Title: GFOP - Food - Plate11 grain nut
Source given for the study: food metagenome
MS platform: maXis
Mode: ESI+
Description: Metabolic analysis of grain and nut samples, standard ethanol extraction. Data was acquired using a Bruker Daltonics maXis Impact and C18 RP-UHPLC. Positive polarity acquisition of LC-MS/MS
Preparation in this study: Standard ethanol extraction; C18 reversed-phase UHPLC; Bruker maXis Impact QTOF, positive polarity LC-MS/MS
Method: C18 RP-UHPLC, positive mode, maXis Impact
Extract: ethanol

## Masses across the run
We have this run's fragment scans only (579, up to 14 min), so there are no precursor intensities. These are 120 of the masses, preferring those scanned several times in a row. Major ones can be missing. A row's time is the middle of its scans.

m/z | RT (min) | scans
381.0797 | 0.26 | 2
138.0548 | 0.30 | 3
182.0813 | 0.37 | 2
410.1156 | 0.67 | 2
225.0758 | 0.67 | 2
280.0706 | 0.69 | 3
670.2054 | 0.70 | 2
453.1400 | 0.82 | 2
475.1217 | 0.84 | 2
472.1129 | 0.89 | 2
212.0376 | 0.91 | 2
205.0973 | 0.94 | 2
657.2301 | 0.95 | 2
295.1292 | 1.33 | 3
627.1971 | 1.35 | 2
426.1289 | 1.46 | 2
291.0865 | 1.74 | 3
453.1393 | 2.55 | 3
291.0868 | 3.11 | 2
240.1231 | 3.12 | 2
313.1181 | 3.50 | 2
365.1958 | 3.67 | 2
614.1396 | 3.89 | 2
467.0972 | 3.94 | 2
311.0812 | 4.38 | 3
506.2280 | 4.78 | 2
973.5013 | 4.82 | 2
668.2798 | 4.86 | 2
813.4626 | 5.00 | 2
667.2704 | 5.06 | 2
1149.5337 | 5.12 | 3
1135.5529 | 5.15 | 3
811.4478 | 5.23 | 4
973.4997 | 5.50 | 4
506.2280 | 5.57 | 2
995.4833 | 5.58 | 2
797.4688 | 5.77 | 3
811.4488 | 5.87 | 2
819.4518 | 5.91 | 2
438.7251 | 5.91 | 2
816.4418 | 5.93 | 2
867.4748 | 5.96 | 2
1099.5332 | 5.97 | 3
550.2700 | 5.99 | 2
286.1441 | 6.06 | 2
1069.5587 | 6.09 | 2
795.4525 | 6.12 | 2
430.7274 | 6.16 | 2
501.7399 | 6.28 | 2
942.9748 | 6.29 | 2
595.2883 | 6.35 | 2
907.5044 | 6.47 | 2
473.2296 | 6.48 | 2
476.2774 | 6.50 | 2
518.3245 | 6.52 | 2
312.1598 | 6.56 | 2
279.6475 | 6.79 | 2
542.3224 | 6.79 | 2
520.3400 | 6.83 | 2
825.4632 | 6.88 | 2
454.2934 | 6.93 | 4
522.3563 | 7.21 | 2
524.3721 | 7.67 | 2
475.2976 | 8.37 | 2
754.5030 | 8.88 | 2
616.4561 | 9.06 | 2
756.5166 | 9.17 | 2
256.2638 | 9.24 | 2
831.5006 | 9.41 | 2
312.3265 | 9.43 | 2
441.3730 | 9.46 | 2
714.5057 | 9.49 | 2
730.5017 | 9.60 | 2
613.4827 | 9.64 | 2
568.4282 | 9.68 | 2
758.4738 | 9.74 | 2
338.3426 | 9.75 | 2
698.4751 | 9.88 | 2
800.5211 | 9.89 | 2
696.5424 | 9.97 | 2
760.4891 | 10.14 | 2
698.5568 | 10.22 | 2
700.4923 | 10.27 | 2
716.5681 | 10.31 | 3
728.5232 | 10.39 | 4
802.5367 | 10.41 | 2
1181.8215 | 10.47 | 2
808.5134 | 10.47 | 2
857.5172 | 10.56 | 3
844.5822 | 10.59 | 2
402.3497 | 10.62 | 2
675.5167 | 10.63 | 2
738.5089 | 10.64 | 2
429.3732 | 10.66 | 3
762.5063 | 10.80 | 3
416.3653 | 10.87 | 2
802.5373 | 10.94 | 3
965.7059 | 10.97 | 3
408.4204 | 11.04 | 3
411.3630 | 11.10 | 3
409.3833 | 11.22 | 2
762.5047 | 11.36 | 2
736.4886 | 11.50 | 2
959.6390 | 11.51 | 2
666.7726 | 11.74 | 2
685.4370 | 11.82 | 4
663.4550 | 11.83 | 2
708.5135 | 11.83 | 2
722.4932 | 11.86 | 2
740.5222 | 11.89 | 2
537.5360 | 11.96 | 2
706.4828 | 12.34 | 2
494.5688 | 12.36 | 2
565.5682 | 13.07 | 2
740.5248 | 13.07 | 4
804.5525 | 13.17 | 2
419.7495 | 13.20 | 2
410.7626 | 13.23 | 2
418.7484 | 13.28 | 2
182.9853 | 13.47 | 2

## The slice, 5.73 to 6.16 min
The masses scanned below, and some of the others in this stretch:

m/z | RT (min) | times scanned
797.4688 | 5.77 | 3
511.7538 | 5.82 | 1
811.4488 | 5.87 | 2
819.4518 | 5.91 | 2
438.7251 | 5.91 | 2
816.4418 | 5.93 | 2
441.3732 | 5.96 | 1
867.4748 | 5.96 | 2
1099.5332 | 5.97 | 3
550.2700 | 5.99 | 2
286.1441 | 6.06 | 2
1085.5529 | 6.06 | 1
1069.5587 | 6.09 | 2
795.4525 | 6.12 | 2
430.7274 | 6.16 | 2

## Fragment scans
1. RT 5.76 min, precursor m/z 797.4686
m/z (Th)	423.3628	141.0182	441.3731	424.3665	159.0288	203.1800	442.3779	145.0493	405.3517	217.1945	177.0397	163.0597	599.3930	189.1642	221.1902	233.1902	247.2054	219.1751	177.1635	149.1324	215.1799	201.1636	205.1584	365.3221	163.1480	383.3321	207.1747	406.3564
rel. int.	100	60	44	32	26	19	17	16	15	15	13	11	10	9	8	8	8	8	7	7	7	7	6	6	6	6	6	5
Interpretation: Tentatively Soyasaponin III, CC1(C)CC(O)C2(C)CCC3(C)C(=CCC4C5(C)CCC(OC6OC(C(=O)O)C(O)C(O)C6OC6OC(CO)C(O)C(O)C6O)C(C)(CO)C5CCC43C)C2C1 or a related isomer (C42H68O14, [M+H]+).
Assigned peaks: 141.0182 = C6H5O4+; 145.0493 = C6H9O4+; 149.1324 = C11H17+; 159.0288 = C6H7O5+; 163.0597 = C6H11O5+; 163.1480 = C12H19+; 177.0397 = C6H9O6+; 177.1635 = C13H21+; 189.1642 = C14H21+; 201.1636 = C15H21+; 203.1800 = C15H23+; 205.1584 = C14H21O+; 207.1747 = C14H23O+; 215.1799 = C16H23+; 217.1945 = C16H25+; 219.1751 = C15H23O+; 221.1902 = C15H25O+; 233.1902 = C16H25O+; 247.2054 = C17H27O+; 383.3321 = C27H43O+; 405.3517 = C30H45+; 423.3628 = C30H47O+; 441.3731 = C30H49O2+; 599.3930 = C36H55O7+ loss of C6H14O7

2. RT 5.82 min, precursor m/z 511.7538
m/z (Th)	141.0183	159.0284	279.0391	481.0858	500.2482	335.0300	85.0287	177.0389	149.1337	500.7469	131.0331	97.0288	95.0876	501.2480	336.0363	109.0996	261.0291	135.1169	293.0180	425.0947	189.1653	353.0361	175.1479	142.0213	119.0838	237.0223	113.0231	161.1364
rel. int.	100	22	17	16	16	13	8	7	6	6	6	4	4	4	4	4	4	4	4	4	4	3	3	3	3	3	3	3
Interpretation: Fragments with one fitting formula: 141.0183 C6H5O4+, 85.0287 C4H5O2+.

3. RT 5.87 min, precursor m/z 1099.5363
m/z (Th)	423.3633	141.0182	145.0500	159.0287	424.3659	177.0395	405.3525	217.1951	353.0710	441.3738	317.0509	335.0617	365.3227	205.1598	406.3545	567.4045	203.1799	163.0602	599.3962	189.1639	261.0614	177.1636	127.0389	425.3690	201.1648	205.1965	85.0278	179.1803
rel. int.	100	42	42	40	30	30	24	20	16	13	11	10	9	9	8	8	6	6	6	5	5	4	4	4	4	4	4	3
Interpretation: Likely formula C54H82O23 ([M+H]+, ion C54H83O23+).
Candidates for C54H82O23 [M+H]+, with the chance of each: AzII, CC1=C(O)C(=O)CC(OC2CC(C)(C)CC3C4=CCC5C6(C)CCC(OC7OC(C(=O)O)C(O)C(O)C7OC7OC(C(=O)O)C(O)C(O)C7OC7OC(CO)C(O)C(O)C7O)C(C)(CO)C6CCC5(C)C4(C)CCC23C)O1 (47%); other (53%)
Assigned peaks: 127.0389 = C6H7O3+; 141.0182 = C6H5O4+; 145.0500 = C6H9O4+; 159.0287 = C6H7O5+; 163.0602 = C6H11O5+; 177.0395 = C6H9O6+; 177.1636 = C13H21+; 189.1639 = C14H21+; 203.1799 = C15H23+; 217.1951 = C16H25+; 261.0614 = C10H13O8+; 317.0509 = C12H13O10+; 335.0617 = C12H15O11+; 353.0710 = C12H17O12+; 405.3525 = C30H45+; 423.3633 = C30H47O+; 441.3738 = C30H49O2+

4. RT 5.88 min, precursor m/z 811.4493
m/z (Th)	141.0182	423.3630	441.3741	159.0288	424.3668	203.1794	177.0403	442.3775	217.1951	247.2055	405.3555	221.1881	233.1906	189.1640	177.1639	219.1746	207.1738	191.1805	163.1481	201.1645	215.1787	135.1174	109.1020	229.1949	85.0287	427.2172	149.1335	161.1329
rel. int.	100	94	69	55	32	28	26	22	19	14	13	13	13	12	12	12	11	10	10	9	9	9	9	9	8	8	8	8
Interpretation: Likely CC1(C)CC(O)C2(C)CCC3(C)C(=CCC4C5(C)CCC(OC6OC(C(=O)O)C(O)C(O)C6OC6OC(C(=O)O)C(O)C(O)C6O)C(C)(CO)C5CCC43C)C2C1 or a close isomer (C42H66O15, [M+H]+).
Assigned peaks: 85.0287 = C4H5O2+; 109.1020 = C8H13+; 135.1174 = C10H15+; 141.0182 = C6H5O4+; 159.0288 = C6H7O5+; 161.1329 = C12H17+; 163.1481 = C12H19+; 177.0403 = C6H9O6+; 177.1639 = C13H21+; 189.1640 = C14H21+; 201.1645 = C15H21+; 203.1794 = C15H23+; 207.1738 = C14H23O+; 215.1787 = C16H23+; 217.1951 = C16H25+; 219.1746 = C15H23O+; 229.1949 = C17H25+; 233.1906 = C16H25O+; 247.2055 = C17H27O+; 423.3630 = C30H47O+; 427.2172 = C18H35O11+; 441.3741 = C30H49O2+

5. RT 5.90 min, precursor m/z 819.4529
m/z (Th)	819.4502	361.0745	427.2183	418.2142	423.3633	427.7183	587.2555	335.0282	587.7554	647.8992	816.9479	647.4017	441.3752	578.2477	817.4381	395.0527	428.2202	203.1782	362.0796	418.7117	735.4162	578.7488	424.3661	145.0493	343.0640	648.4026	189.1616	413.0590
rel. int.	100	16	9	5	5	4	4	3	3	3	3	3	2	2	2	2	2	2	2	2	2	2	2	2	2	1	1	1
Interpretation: Tentatively Soyasaponin III, CC1(C)CC(O)C2(C)CCC3(C)C(=CCC4C5(C)CCC(OC6OC(C(=O)O)C(O)C(O)C6OC6OC(CO)C(O)C(O)C6O)C(C)(CO)C5CCC43C)C2C1 or a related isomer (C42H68O14, [M+Na]+).
Candidates for C42H68O14 [M+Na]+, with the chance of each: Soyasaponin III, CC1(C)CC(O)C2(C)CCC3(C)C(=CCC4C5(C)CCC(OC6OC(C(=O)O)C(O)C(O)C6OC6OC(CO)C(O)C(O)C6O)C(C)(CO)C5CCC43C)C2C1 (36%); CC1(C)CCC2(CO)C(O)CC3(C)C(=CCC4C5(C)CCC(OC6OC(C(=O)O)C(O)C(OC7OC(CO)C(O)C(O)C7O)C6O)C(C)(C)C5CCC43C)C2C1 (7%); CC1(C)CCC2(CO)C(O)CC3(C)C(=CCC4C5(C)CCC(OC6OC(C(=O)O)C(O)C(O)C6OC6OC(CO)C(O)C(O)C6O)C(C)(C)C5CCC43C)C2C1 (7%); CC1(C)CCC2(C(=O)O)CCC3(C)C(CCC4C5(C)CCCC(C)(OC6OC(C(=O)O)C(O)C(O)C6OC6OC(CO)C(O)C(O)C6O)C5CCC43C)C2(C)C1 (4%); other (46%)
Assigned peaks: 145.0493 = C6H9O4+; 343.0640 = C12H16NaO10+; 361.0745 = C12H18NaO11+; 418.2142 = C27H30O4+•; 423.3633 = C30H47O+; 427.2183 = C18H35O11+; 647.4017 = C33H59O12+ loss of C9H9NaO2; 819.4502 = C42H68NaO14+ (precursor)

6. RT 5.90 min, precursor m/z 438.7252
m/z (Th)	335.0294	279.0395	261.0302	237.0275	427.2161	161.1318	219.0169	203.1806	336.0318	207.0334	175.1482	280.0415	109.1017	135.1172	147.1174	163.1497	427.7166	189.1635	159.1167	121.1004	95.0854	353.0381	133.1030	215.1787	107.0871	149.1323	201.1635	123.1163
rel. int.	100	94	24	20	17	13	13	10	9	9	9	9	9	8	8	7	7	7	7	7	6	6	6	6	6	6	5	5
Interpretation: Fragments with one fitting formula: 159.1167 C12H15+, 149.1323 C11H17+, 147.1174 C11H15+, 135.1172 C10H15+, 123.1163 C9H15+, 109.1017 C8H13+, 95.0854 C7H11+.

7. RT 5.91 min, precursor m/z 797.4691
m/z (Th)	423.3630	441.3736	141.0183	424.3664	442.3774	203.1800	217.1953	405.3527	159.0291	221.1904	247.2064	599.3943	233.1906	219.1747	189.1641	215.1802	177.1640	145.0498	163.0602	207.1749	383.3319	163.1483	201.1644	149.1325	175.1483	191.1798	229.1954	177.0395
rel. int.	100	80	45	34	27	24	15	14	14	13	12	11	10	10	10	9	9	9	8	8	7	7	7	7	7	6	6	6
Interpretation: Tentatively Soyasaponin III, CC1(C)CC(O)C2(C)CCC3(C)C(=CCC4C5(C)CCC(OC6OC(C(=O)O)C(O)C(O)C6OC6OC(CO)C(O)C(O)C6O)C(C)(CO)C5CCC43C)C2C1 or a related isomer (C42H68O14, [M+H]+). Likely class: Prenol lipids.
Assigned peaks: 141.0183 = C6H5O4+; 145.0498 = C6H9O4+; 149.1325 = C11H17+; 159.0291 = C6H7O5+; 163.0602 = C6H11O5+; 163.1483 = C12H19+; 175.1483 = C13H19+; 177.0395 = C6H9O6+; 177.1640 = C13H21+; 189.1641 = C14H21+; 191.1798 = C14H23+; 201.1644 = C15H21+; 203.1800 = C15H23+; 207.1749 = C14H23O+; 215.1802 = C16H23+; 217.1953 = C16H25+; 219.1747 = C15H23O+; 221.1904 = C15H25O+; 229.1954 = C17H25+; 233.1906 = C16H25O+; 247.2064 = C17H27O+; 383.3319 = C27H43O+; 405.3527 = C30H45+; 423.3630 = C30H47O+; 441.3736 = C30H49O2+; 599.3943 = C36H55O7+ loss of C6H14O7

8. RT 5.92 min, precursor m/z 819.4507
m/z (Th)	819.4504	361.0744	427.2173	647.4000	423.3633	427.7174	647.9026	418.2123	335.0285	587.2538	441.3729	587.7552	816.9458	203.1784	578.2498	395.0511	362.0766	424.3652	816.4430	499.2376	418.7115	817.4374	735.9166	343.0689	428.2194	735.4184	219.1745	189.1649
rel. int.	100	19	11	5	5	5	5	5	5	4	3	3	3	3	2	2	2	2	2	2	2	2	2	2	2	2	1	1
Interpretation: Tentatively Soyasaponin III, CC1(C)CC(O)C2(C)CCC3(C)C(=CCC4C5(C)CCC(OC6OC(C(=O)O)C(O)C(O)C6OC6OC(CO)C(O)C(O)C6O)C(C)(CO)C5CCC43C)C2C1 or a related isomer (C42H68O14, [M+Na]+).
Candidates for C42H68O14 [M+Na]+, with the chance of each: Soyasaponin III, CC1(C)CC(O)C2(C)CCC3(C)C(=CCC4C5(C)CCC(OC6OC(C(=O)O)C(O)C(O)C6OC6OC(CO)C(O)C(O)C6O)C(C)(CO)C5CCC43C)C2C1 (36%); CC1(C)CCC2(CO)C(O)CC3(C)C(=CCC4C5(C)CCC(OC6OC(C(=O)O)C(O)C(OC7OC(CO)C(O)C(O)C7O)C6O)C(C)(C)C5CCC43C)C2C1 (7%); CC1(C)CCC2(CO)C(O)CC3(C)C(=CCC4C5(C)CCC(OC6OC(C(=O)O)C(O)C(O)C6OC6OC(CO)C(O)C(O)C6O)C(C)(C)C5CCC43C)C2C1 (7%); CC1(C)CCC2(C(=O)O)CCC3(C)C(CCC4C5(C)CCCC(C)(OC6OC(C(=O)O)C(O)C(O)C6OC6OC(CO)C(O)C(O)C6O)C5CCC43C)C2(C)C1 (4%); other (46%)
Assigned peaks: 219.1745 = C15H23O+; 361.0744 = C12H18NaO11+; 423.3633 = C30H47O+; 427.2173 = C18H35O11+; 441.3729 = C30H49O2+; 819.4504 = C42H68NaO14+ (precursor)

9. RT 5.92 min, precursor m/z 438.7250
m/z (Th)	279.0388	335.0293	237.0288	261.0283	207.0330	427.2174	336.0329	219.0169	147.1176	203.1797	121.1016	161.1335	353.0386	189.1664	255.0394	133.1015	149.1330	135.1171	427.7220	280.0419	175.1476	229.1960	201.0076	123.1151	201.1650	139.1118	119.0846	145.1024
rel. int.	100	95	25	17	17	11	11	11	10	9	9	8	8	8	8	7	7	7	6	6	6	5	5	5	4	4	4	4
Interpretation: Fragments with one fitting formula: 149.1330 C11H17+, 135.1171 C10H15+, 133.1015 C10H13+, 121.1016 C9H13+.

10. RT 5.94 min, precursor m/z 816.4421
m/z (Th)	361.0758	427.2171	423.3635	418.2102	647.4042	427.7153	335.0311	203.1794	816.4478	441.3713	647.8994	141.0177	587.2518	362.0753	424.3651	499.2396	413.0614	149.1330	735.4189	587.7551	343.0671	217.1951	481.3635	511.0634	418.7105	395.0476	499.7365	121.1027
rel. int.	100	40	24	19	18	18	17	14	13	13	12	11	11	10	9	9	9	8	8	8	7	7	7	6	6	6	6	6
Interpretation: Fragments with one fitting formula: 149.1330 C11H17+.

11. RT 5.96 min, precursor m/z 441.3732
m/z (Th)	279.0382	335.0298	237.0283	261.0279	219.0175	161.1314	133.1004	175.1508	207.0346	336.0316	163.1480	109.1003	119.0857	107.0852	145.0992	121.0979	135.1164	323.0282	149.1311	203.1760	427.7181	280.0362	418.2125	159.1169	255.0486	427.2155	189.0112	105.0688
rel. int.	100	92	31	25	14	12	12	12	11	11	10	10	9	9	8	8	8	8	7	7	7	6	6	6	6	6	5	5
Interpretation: Tentative composition C30H49O2+. Much of the strong signal is not assigned to this ion.

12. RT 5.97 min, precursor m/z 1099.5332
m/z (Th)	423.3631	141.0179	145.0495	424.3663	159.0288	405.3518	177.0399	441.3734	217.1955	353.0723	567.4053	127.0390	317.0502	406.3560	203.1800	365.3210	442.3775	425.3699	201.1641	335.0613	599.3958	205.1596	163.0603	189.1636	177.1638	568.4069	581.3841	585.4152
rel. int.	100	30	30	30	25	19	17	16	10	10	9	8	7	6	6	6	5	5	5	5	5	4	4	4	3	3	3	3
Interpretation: Likely formula C54H82O23 ([M+H]+, ion C54H83O23+).
Candidates for C54H82O23 [M+H]+, with the chance of each: AzII, CC1=C(O)C(=O)CC(OC2CC(C)(C)CC3C4=CCC5C6(C)CCC(OC7OC(C(=O)O)C(O)C(O)C7OC7OC(C(=O)O)C(O)C(O)C7OC7OC(CO)C(O)C(O)C7O)C(C)(CO)C6CCC5(C)C4(C)CCC23C)O1 (47%); other (53%)
Assigned peaks: 127.0390 = C6H7O3+; 141.0179 = C6H5O4+; 145.0495 = C6H9O4+; 159.0288 = C6H7O5+; 163.0603 = C6H11O5+; 177.0399 = C6H9O6+; 201.1641 = C15H21+; 203.1800 = C15H23+; 205.1596 = C14H21O+; 217.1955 = C16H25+; 317.0502 = C12H13O10+; 335.0613 = C12H15O11+; 353.0723 = C12H17O12+; 365.3210 = C27H41+; 405.3518 = C30H45+; 423.3631 = C30H47O+; 441.3734 = C30H49O2+

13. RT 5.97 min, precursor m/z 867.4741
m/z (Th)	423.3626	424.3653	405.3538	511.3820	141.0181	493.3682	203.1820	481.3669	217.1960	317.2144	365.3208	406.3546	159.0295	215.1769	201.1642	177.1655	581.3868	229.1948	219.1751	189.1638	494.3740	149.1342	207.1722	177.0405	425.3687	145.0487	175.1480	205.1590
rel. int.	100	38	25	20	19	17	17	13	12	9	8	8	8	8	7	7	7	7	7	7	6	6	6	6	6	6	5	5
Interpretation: The ion is C45H71O16+.
Assigned peaks: 141.0181 = C6H5O4+; 145.0487 = C6H9O4+; 159.0295 = C6H7O5+; 175.1480 = C13H19+; 189.1638 = C14H21+; 201.1642 = C15H21+; 205.1590 = C14H21O+; 217.1960 = C16H25+; 219.1751 = C15H23O+; 229.1948 = C17H25+; 365.3208 = C27H41+; 423.3626 = C30H47O+; 481.3669 = C32H49O3+; 493.3682 = C33H49O3+

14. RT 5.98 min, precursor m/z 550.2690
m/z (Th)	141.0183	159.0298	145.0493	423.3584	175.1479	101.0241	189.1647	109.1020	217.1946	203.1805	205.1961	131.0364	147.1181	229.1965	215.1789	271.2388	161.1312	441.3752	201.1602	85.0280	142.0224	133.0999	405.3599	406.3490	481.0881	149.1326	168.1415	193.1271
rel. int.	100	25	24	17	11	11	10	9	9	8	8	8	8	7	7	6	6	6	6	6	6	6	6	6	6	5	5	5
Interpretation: Fragments with one fitting formula: 149.1326 C11H17+, 141.0183 C6H5O4+, 85.0280 C4H5O2+.

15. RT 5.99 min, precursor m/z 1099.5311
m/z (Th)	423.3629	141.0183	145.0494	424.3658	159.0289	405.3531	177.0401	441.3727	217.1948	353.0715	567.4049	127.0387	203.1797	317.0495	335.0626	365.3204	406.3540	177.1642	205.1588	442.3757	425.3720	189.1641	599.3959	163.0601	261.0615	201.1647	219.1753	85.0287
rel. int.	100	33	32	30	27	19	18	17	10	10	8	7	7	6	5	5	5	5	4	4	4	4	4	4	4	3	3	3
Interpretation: Likely formula C54H82O23 ([M+H]+, ion C54H83O23+).
Candidates for C54H82O23 [M+H]+, with the chance of each: AzII, CC1=C(O)C(=O)CC(OC2CC(C)(C)CC3C4=CCC5C6(C)CCC(OC7OC(C(=O)O)C(O)C(O)C7OC7OC(C(=O)O)C(O)C(O)C7OC7OC(CO)C(O)C(O)C7O)C(C)(CO)C6CCC5(C)C4(C)CCC23C)O1 (47%); other (53%)
Assigned peaks: 127.0387 = C6H7O3+; 141.0183 = C6H5O4+; 145.0494 = C6H9O4+; 159.0289 = C6H7O5+; 177.0401 = C6H9O6+; 177.1642 = C13H21+; 203.1797 = C15H23+; 205.1588 = C14H21O+; 217.1948 = C16H25+; 317.0495 = C12H13O10+; 353.0715 = C12H17O12+; 365.3204 = C27H41+; 405.3531 = C30H45+; 423.3629 = C30H47O+; 441.3727 = C30H49O2+

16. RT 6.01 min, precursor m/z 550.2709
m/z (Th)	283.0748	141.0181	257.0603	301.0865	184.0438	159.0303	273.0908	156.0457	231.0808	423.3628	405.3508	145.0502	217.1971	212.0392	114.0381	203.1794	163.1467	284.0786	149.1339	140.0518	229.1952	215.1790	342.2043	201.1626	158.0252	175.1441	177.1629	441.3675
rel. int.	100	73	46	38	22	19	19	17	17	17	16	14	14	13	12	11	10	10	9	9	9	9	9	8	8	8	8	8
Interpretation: Not annotated.

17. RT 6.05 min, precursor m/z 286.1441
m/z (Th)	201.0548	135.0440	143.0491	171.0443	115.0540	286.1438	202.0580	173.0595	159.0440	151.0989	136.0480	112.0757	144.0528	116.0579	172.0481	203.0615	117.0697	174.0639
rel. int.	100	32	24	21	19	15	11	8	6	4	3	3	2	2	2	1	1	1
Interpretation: C17H19NO3, seen as [M+H]+. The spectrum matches Piperine, O=C(C=CC=Cc1ccc2c(c1)OCO2)N1CCCCC1 (MSI level 2).
Assigned peaks: 112.0757 = C6H10NO+ (piece *C(=O)N1CCCCC1); 115.0540 = C9H7+ loss of C8H13NO3; 117.0697 = C9H9+ loss of C8H11NO3; 135.0440 = C8H7O2+ loss of C9H13NO; 143.0491 = C10H7O+ loss of C7H13NO2; 159.0440 = C10H7O2+ loss of C7H13NO; 171.0443 = C11H7O2+ loss of C6H13NO; 173.0595 = C11H9O2+ (piece *C=CC=Cc1ccc2c(c1)OCO2); 201.0548 = C12H9O3+ (piece *C(=O)C=CC=Cc1ccc2c(c1)OCO2); 286.1438 = C17H20NO3+ (precursor)

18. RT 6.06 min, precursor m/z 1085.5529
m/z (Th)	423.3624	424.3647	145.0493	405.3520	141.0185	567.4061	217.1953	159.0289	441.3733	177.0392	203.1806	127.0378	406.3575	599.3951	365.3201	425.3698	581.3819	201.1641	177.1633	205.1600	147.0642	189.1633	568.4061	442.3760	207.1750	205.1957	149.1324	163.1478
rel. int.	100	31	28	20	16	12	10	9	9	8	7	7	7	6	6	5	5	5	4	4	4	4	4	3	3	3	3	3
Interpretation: Tentatively CC1=C(O)C(=O)CC(OC2CC(C)(C)CC3C4=CCC5C6(C)CCC(OC7OC(C(=O)O)C(O)C(O)C7OC7OC(CO)C(O)C(O)C7OC7OC(CO)C(O)C(O)C7O)C(C)(CO)C6CCC5(C)C4(C)CCC23C)O1 or a related isomer (C54H84O22, [M+H]+).
Assigned peaks: 141.0185 = C6H5O4+; 145.0493 = C6H9O4+; 159.0289 = C6H7O5+; 177.0392 = C6H9O6+; 177.1633 = C13H21+; 201.1641 = C15H21+; 217.1953 = C16H25+; 365.3201 = C27H41+; 405.3520 = C30H45+; 423.3624 = C30H47O+; 441.3733 = C30H49O2+; 599.3951 = C36H55O7+

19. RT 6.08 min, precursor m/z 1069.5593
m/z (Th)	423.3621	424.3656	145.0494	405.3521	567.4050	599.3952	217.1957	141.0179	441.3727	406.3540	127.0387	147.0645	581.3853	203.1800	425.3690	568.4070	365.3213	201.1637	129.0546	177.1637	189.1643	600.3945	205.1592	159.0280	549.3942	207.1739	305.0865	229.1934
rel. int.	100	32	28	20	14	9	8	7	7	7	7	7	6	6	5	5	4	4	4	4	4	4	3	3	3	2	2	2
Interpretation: Likely Soyasaponin bg, CC1=C(O)C(=O)CC(OC2CC(C)(C)CC3C4=CCC5C6(C)CCC(OC7OC(C(=O)O)C(O)C(O)C7OC7OC(CO)C(O)C(O)C7OC7OC(C)C(O)C(O)C7O)C(C)(CO)C6CCC5(C)C4(C)CCC23C)O1 or a close isomer (C54H84O21, [M+H]+).
Assigned peaks: 127.0387 = C6H7O3+; 129.0546 = C6H9O3+; 141.0179 = C6H5O4+; 145.0494 = C6H9O4+; 147.0645 = C6H11O4+; 201.1637 = C15H21+; 203.1800 = C15H23+; 217.1957 = C16H25+; 365.3213 = C27H41+; 405.3521 = C30H45+; 423.3621 = C30H47O+; 441.3727 = C30H49O2+; 599.3952 = C36H55O7+

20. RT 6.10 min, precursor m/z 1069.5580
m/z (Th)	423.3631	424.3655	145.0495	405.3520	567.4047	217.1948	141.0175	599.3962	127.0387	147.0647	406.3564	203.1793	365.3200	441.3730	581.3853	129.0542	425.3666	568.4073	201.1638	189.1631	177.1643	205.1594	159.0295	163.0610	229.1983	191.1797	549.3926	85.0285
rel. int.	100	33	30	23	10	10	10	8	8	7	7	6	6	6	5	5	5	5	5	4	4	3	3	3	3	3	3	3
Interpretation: Likely Soyasaponin bg, CC1=C(O)C(=O)CC(OC2CC(C)(C)CC3C4=CCC5C6(C)CCC(OC7OC(C(=O)O)C(O)C(O)C7OC7OC(CO)C(O)C(O)C7OC7OC(C)C(O)C(O)C7O)C(C)(CO)C6CCC5(C)C4(C)CCC23C)O1 or a close isomer (C54H84O21, [M+H]+).
Assigned peaks: 127.0387 = C6H7O3+; 129.0542 = C6H9O3+; 141.0175 = C6H5O4+; 145.0495 = C6H9O4+; 147.0647 = C6H11O4+; 201.1638 = C15H21+; 203.1793 = C15H23+; 217.1948 = C16H25+; 365.3200 = C27H41+; 405.3520 = C30H45+; 423.3631 = C30H47O+; 441.3730 = C30H49O2+; 599.3962 = C36H55O7+

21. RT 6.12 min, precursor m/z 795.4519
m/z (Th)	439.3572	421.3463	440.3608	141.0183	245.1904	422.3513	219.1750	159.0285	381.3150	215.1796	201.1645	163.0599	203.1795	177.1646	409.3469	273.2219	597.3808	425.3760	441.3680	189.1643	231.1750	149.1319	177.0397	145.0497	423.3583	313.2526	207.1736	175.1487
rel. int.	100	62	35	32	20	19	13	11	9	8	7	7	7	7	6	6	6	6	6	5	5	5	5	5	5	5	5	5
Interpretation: Likely CC1(C)CC(=O)C2(C)CCC3(C)C(=CCC4C5(C)CCC(OC6OC(C(=O)O)C(O)C(O)C6OC6OC(CO)C(O)C(O)C6O)C(C)(CO)C5CCC43C)C2C1 or a close isomer (C42H66O14, [M+H]+).
Assigned peaks: 141.0183 = C6H5O4+; 145.0497 = C6H9O4+; 149.1319 = C11H17+; 159.0285 = C6H7O5+; 163.0599 = C6H11O5+; 175.1487 = C13H19+; 177.0397 = C6H9O6+; 177.1646 = C13H21+; 189.1643 = C14H21+; 201.1645 = C15H21+; 203.1795 = C15H23+; 207.1736 = C14H23O+; 215.1796 = C16H23+; 219.1750 = C15H23O+; 231.1750 = C16H23O+; 245.1904 = C17H25O+; 273.2219 = C19H29O+; 313.2526 = C22H33O+; 381.3150 = C27H41O+; 409.3469 = C29H45O+; 421.3463 = C30H45O+; 439.3572 = C30H47O2+; 597.3808 = C36H53O7+ loss of C6H14O7

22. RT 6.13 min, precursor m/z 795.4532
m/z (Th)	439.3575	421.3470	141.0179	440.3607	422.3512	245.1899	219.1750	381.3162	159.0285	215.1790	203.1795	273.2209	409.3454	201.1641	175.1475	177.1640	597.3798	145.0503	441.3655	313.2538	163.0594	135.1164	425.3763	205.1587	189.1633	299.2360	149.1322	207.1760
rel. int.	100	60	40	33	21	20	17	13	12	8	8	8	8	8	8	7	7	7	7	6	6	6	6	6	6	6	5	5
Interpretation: Likely CC1(C)CC(=O)C2(C)CCC3(C)C(=CCC4C5(C)CCC(OC6OC(C(=O)O)C(O)C(O)C6OC6OC(CO)C(O)C(O)C6O)C(C)(CO)C5CCC43C)C2C1 or a close isomer (C42H66O14, [M+H]+).
Assigned peaks: 135.1164 = C10H15+; 141.0179 = C6H5O4+; 145.0503 = C6H9O4+; 149.1322 = C11H17+; 159.0285 = C6H7O5+; 163.0594 = C6H11O5+; 175.1475 = C13H19+; 177.1640 = C13H21+; 189.1633 = C14H21+; 201.1641 = C15H21+; 203.1795 = C15H23+; 205.1587 = C14H21O+; 215.1790 = C16H23+; 219.1750 = C15H23O+; 245.1899 = C17H25O+; 273.2209 = C19H29O+; 299.2360 = C21H31O+; 313.2538 = C22H33O+; 381.3162 = C27H41O+; 409.3454 = C29H45O+; 421.3470 = C30H45O+; 425.3763 = C30H49O+; 439.3575 = C30H47O2+; 597.3798 = C36H53O7+ loss of C6H14O7

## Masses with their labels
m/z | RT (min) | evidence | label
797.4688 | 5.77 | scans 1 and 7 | tentatively Soyasaponin III or an isomer, C42H68O14 [M+H]+
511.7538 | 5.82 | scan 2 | unassigned
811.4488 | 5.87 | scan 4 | likely CC1(C)CC(O)C2(C)CCC3(C)C(=CCC4C5(C)CCC(OC6OC(C(=O)O)C(O)C(O)C6OC6OC(C(=O)O)C(O)C(O)C6O)C(C)(CO)C5CCC43C)C2C1 or an isomer, C42H66O15 [M+H]+
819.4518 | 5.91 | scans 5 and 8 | tentatively Soyasaponin III or an isomer, C42H68O14 [M+Na]+
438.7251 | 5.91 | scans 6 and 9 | unassigned
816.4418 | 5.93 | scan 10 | unassigned
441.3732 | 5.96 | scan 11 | tentatively C30H49O2+ (the spectrum may be mixed)
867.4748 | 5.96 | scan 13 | C45H71O16+
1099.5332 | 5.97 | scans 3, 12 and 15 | probably C54H82O23 [M+H]+
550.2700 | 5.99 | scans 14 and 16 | unassigned
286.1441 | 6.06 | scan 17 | putatively Piperine, C17H19NO3 [M+H]+
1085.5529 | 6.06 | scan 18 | tentatively CC1=C(O)C(=O)CC(OC2CC(C)(C)CC3C4=CCC5C6(C)CCC(OC7OC(C(=O)O)C(O)C(O)C7OC7OC(CO)C(O)C(O)C7OC7OC(CO)C(O)C(O)C7O)C(C)(CO)C6CCC5(C)C4(C)CCC23C)O1 or an isomer, C54H84O22 [M+H]+
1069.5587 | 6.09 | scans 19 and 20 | likely Soyasaponin bg or an isomer, C54H84O21 [M+H]+
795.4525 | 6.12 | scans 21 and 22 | likely CC1(C)CC(=O)C2(C)CCC3(C)C(=CCC4C5(C)CCC(OC6OC(C(=O)O)C(O)C(O)C6OC6OC(CO)C(O)C(O)C6O)C(C)(CO)C5CCC43C)C2C1 or an isomer, C42H66O14 [M+H]+
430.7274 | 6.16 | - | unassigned